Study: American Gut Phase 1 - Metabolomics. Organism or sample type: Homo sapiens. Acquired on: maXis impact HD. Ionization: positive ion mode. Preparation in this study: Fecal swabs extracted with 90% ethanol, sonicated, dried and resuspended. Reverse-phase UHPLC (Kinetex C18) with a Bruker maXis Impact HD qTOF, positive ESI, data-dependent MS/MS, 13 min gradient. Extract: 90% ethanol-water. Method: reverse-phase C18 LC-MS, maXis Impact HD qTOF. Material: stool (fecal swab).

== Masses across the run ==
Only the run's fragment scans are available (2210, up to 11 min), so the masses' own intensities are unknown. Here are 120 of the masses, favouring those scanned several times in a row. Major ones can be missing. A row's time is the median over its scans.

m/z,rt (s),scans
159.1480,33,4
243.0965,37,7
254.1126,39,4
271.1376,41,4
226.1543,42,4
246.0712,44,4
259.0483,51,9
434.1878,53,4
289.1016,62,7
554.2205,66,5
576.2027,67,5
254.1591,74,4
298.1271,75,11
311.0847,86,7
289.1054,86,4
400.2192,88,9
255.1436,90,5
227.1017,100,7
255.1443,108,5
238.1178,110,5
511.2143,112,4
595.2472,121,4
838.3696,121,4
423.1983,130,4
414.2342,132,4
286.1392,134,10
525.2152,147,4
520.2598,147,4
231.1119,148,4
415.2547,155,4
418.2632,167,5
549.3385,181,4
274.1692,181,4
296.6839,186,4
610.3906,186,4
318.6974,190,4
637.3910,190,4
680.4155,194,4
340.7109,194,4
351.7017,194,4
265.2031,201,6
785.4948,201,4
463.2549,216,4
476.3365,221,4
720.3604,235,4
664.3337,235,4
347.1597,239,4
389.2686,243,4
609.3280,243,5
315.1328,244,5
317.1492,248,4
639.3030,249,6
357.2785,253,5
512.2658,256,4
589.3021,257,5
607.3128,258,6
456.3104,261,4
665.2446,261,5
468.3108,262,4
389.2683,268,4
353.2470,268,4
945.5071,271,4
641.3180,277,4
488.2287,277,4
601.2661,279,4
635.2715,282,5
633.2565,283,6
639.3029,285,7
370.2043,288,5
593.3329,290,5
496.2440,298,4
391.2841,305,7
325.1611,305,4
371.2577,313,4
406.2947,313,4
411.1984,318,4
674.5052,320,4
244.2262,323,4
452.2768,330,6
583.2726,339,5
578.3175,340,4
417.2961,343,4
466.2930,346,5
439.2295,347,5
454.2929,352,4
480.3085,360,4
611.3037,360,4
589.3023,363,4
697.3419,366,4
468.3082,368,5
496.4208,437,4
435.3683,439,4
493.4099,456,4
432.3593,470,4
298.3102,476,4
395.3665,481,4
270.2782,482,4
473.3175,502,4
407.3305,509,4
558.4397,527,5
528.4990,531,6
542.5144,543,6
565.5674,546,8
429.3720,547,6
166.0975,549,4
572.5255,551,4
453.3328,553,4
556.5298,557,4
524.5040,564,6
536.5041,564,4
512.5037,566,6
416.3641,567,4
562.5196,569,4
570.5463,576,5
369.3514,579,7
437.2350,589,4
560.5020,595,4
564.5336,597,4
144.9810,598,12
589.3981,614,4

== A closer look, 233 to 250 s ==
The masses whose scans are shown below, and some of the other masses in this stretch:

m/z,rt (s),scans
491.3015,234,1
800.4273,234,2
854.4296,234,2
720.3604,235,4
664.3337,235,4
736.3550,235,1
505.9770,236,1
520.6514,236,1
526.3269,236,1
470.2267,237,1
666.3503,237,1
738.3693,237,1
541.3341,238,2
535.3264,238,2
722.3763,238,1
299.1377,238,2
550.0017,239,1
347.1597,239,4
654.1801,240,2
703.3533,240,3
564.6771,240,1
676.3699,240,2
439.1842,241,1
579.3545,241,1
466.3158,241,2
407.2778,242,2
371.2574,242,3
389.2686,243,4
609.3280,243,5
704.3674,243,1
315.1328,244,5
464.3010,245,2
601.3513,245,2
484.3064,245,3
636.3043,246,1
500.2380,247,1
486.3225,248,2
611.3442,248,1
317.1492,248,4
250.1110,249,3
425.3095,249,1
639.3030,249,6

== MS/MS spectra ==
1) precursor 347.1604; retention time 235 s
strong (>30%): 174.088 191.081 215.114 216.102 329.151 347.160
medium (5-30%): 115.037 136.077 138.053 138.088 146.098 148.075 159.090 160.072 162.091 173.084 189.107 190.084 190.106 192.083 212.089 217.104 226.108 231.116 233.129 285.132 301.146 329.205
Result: Tentative composition C18H23N2O5+. (p = 0.59).
Chance of each structure for C18H22N2O5 [M+H]+:
- CCOC(=O)n1cc(CCNC(C)=O)c2cc(OC)c(C(C)=O)cc21 (0.21)
- other (0.79)
Assigned peaks:
- m/z 115.037 C5H7O3+
- m/z 148.075 C9H10NO+ (C9H13NO4 lost)
- m/z 159.090 C10H11N2+ (C8H12O5 lost)
- m/z 162.091 C10H12NO+ (C8H11NO4 lost)
- m/z 173.084 C11H11NO+•
- m/z 190.084 C11H12NO2+ (C7H11NO3 lost)
- m/z 190.106 C8H16NO4+ (C10H7NO lost)
- m/z 191.081 C10H11N2O2+ (C8H12O3 lost)
- m/z 212.089 C10H14NO4+ (C8H9NO lost)
- m/z 226.108 C14H14N2O+•
- m/z 347.160 precursor

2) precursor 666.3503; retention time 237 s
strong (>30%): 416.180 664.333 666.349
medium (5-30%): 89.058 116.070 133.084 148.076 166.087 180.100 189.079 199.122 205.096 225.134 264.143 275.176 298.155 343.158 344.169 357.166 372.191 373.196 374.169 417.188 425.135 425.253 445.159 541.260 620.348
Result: Small ions: 116.070 C5H10NO2+, 89.058 C4H9O2+.

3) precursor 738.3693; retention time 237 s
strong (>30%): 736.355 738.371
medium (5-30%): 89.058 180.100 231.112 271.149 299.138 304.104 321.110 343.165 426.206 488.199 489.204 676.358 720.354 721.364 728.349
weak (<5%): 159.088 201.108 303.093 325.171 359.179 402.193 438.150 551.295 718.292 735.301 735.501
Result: Losses from the precursor: H2O to 720.354. Small ions: 89.058 C4H9O2+.

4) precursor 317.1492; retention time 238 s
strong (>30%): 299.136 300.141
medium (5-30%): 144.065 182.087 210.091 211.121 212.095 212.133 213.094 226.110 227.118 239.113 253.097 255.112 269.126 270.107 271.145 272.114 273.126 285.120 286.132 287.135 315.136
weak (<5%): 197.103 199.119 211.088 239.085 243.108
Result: C17H21N2O4+; most likely C17H20N2O4 as [M+H]+. No structure assigned. (p = 0.85).
Assigned peaks:
- m/z 144.065 C6H10NO3+ (C11H11NO lost)
- m/z 210.091 C14H12NO+ (C3H9NO3 lost)
- m/z 211.121 C14H15N2+ (C3H6O4 lost)
- m/z 212.095 C13H12N2O+•
- m/z 227.118 C14H15N2O+ (C3H6O3 lost)
- m/z 253.097 C15H13N2O2+
- m/z 255.112 C15H15N2O2+ (C2H6O2 lost)
- m/z 269.126 C16H17N2O2+ (CH4O2 lost)
- m/z 272.114 C15H16N2O3+•
- m/z 285.120 C16H17N2O3+ (CH4O lost)
- m/z 299.136 C17H19N2O3+ (H2O lost)

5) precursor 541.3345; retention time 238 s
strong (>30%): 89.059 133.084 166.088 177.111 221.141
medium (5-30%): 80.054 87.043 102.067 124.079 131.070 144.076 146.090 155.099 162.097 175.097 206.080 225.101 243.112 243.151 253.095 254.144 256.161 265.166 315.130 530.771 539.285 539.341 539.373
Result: Small ions: 89.059 C4H9O2+, 87.043 C4H7O2+.

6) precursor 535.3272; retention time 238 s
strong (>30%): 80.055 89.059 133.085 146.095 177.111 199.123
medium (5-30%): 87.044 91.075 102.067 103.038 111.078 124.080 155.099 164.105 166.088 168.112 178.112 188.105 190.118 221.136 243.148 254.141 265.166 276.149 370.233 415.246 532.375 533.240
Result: Small ions: 103.038 C4H7O3+, 91.075 C4H11O2+, 89.059 C4H9O2+, 87.044 C4H7O2+.

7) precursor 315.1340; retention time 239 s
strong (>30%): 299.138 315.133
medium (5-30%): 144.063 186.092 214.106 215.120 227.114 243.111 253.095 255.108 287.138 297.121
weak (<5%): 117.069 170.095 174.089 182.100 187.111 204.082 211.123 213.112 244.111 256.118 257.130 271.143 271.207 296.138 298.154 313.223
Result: C17H19N2O4+; most likely C17H18N2O4 as [M+H]+. No structure assigned.

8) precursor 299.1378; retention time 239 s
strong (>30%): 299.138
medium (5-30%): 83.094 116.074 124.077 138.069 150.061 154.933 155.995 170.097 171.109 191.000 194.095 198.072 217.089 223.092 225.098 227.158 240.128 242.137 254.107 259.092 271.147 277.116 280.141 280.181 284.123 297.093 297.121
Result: Tentative composition C17H19N2O3+. This scan alone may not settle the call.

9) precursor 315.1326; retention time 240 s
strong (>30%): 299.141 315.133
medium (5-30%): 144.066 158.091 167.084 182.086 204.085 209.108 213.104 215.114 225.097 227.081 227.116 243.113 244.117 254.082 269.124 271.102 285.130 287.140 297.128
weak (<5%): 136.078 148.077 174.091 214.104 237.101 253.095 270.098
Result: Tentative composition C17H19N2O4+. This scan alone may not settle the call.

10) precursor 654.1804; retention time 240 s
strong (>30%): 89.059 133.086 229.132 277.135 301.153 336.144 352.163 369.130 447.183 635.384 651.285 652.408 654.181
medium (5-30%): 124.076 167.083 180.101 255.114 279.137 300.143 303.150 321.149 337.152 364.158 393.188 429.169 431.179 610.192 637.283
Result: Small ions: 124.076 C7H10NO+, 89.059 C4H9O2+.

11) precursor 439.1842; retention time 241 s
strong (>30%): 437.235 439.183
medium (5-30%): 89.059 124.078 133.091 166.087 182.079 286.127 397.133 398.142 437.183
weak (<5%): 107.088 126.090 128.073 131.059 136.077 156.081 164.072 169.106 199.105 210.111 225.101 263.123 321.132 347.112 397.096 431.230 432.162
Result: Losses from the precursor: C3H6 to 397.133. Small ions: 89.059 C4H9O2+.

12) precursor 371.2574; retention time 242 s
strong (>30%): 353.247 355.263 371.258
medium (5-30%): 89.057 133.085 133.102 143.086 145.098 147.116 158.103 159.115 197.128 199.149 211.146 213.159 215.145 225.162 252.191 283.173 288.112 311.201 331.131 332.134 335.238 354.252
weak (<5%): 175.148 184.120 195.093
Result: Composition C24H35O3+; not identified further.

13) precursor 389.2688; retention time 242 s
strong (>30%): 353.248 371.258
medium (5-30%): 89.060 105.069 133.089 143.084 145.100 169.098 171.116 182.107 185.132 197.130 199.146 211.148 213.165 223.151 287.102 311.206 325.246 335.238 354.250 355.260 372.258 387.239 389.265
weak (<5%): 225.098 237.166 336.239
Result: Composition C24H37O4+; not identified further.

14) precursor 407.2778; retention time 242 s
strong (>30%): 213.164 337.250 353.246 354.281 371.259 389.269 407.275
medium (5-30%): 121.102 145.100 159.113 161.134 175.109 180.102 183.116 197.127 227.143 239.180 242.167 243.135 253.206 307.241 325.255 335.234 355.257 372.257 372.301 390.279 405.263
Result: Composition C24H39O5+; not identified further.

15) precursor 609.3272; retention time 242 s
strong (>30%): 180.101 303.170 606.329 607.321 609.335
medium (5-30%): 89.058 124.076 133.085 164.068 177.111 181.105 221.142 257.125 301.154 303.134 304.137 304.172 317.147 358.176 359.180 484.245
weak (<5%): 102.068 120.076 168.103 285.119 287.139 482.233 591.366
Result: Tentative composition C33H45N4O7+. (p = 0.63).
Assigned peaks:
- m/z 120.076 C3H10N3O2+
- m/z 180.101 C10H14NO2+
- m/z 257.125 C15H17N2O2+
- m/z 287.139 C16H19N2O3+
- m/z 301.154 C17H21N2O3+
- m/z 317.147 C17H21N2O4+
- m/z 482.233 C31H32NO4+

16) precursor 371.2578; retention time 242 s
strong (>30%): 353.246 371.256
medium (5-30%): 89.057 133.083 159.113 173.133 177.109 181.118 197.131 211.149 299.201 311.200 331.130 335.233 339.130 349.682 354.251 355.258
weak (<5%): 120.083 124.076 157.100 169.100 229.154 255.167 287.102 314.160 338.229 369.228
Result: Composition C24H35O3+; not identified further.

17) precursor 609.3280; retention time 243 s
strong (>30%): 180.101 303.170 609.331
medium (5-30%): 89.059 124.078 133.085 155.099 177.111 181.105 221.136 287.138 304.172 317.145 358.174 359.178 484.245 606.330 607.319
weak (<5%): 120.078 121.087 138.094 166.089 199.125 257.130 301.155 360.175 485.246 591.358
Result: Tentative composition C33H45N4O7+. (p = 0.63).
Assigned peaks:
- m/z 180.101 C10H14NO2+
- m/z 257.130 C20H17+
- m/z 287.138 C16H19N2O3+
- m/z 358.174 C19H24N3O4+
- m/z 484.245 C31H34NO4+
- m/z 609.331 precursor

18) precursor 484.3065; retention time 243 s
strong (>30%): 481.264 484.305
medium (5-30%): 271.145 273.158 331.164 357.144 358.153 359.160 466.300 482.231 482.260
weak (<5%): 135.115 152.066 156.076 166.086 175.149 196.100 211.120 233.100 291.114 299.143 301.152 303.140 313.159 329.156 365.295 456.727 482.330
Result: Tentative composition C29H42NO5+. This scan alone may not settle the call.

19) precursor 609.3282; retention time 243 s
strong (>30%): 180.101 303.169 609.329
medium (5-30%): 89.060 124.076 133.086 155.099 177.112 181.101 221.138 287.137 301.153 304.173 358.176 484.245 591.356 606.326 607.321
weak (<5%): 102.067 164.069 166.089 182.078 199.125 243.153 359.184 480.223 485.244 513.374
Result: C33H45N4O7+; most likely C33H44N4O7 as [M+H]+. No structure assigned. (p = 0.79). Class: Tetrapyrroles and derivatives.
Assigned peaks:
- m/z 164.069 C9H10NO2+
- m/z 180.101 C10H14NO2+
- m/z 287.137 C16H19N2O3+
- m/z 301.153 C17H21N2O3+
- m/z 303.169 C17H23N2O3+
- m/z 484.245 C31H34NO4+
- m/z 609.329 precursor

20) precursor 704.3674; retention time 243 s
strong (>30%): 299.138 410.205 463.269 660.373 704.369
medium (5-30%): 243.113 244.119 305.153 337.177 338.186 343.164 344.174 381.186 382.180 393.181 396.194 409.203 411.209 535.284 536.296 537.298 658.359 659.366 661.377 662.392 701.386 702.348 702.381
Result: Losses from the precursor: CO2 to 660.373, CH2O2 to 658.359.

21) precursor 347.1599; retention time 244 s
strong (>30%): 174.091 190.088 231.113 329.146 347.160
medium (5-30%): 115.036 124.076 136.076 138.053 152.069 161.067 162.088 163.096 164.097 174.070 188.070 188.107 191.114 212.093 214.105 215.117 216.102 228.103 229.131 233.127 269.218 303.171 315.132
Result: C18H23N2O5+; most likely C18H22N2O5 as [M+H]+. No structure assigned. (p = 0.80).
Assigned peaks:
- m/z 124.076 C7H10NO+
- m/z 138.053 C7H8NO2+
- m/z 152.069 C8H10NO2+ (C10H13NO3 lost)
- m/z 163.096 C7H15O4+ (C11H8N2O lost)
- m/z 174.091 C11H12NO+ (C7H11NO4 lost)
- m/z 188.070 C11H10NO2+ (C7H13NO3 lost)
- m/z 188.107 C12H14NO+ (C6H9NO4 lost)
- m/z 212.093 C13H12N2O+•
- m/z 214.105 C10H16NO4+ (C8H7NO lost)
- m/z 215.117 C13H15N2O+ (C5H8O4 lost)
- m/z 229.131 C14H17N2O+ (C4H6O4 lost)
- m/z 231.113 C13H15N2O2+ (C5H8O3 lost)
- m/z 233.127 C13H17N2O2+ (C5H6O3 lost)
- m/z 303.171 C17H23N2O3+ (CO2 lost)
- m/z 315.132 C17H19N2O4+ (CH4O lost)
- m/z 329.146 C18H21N2O4+ (H2O lost)
- m/z 347.160 precursor

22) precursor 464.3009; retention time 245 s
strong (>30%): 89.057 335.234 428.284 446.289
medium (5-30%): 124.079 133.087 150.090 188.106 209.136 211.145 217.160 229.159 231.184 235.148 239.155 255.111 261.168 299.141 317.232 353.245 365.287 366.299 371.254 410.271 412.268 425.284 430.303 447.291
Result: Composition C26H42NO6+; not identified further. (p = 0.90).
Chance of each structure for C26H41NO6 [M+H]+:
- 7-oxo-glycodeoxycholate, CC(CCC(=O)NCC(=O)O)C1CCC2C3C(=O)CC4CC(O)CCC4(C)C3CC(O)C12C (0.38)
- other (0.62)
Assigned peaks:
- m/z 150.090 C9H12NO+
- m/z 188.106 C12H14NO+
- m/z 209.136 C9H21O5+
- m/z 235.148 C18H19+
- m/z 261.168 C13H25O5+
- m/z 335.234 C24H31O+
- m/z 353.245 C24H33O2+
- m/z 365.287 C22H39NO3+•
- m/z 366.299 C22H40NO3+ (C4H2O3 lost)
- m/z 371.254 C24H35O3+ (C2H7NO3 lost)
- m/z 412.268 C22H38NO6+ (C4H4 lost)
- m/z 425.284 C24H41O6+ (C2HN lost)
- m/z 446.289 C26H40NO5+ (H2O lost)

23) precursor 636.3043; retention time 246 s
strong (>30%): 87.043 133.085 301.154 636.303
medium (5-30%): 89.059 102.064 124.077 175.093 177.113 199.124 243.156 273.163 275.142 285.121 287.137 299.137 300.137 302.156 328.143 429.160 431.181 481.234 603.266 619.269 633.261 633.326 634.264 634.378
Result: Small ions: 102.064 C3H8N3O+, 89.059 C4H9O2+, 87.043 C4H7O2+.

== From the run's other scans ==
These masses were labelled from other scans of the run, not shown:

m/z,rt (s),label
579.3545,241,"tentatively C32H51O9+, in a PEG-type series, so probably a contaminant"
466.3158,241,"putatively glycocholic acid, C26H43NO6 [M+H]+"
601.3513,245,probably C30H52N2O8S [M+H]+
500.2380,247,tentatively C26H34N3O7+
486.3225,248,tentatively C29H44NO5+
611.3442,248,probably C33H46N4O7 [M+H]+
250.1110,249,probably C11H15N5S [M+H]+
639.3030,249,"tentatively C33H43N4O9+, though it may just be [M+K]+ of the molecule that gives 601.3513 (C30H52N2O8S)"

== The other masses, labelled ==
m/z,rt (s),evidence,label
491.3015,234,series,"probably a PEG-type polymer or detergent, one of a series with steps of C2H4O"
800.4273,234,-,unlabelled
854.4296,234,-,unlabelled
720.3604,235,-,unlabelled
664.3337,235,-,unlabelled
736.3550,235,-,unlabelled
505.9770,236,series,"probably a PEG-type polymer or detergent, one of a series with steps of C2H4O"
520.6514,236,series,"probably a PEG-type polymer or detergent, one of a series with steps of C2H4O"
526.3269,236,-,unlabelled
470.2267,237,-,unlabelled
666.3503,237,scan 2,unlabelled
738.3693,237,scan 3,unlabelled
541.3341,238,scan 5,unlabelled
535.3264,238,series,"probably a PEG-type polymer or detergent, one of a series with steps of C2H4O"
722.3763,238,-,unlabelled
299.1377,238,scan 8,tentatively C17H19N2O3+
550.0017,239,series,"probably a PEG-type polymer or detergent, one of a series with steps of C2H4O"
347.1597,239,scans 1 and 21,probably C18H22N2O5 [M+H]+
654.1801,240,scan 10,unlabelled
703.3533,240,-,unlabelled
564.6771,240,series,"probably a PEG-type polymer or detergent, one of a series with steps of C2H4O"
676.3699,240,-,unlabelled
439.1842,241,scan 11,unlabelled
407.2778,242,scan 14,probably C24H39O5+
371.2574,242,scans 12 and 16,probably C24H35O3+
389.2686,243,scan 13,probably C24H37O4+
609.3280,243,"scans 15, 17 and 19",probably C33H44N4O7 [M+H]+
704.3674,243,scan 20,unlabelled
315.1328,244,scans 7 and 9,probably C17H18N2O4 [M+H]+
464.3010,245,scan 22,C26H42NO6+
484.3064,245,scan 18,tentatively C29H42NO5+
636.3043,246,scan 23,unlabelled
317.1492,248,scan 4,probably C17H20N2O4 [M+H]+
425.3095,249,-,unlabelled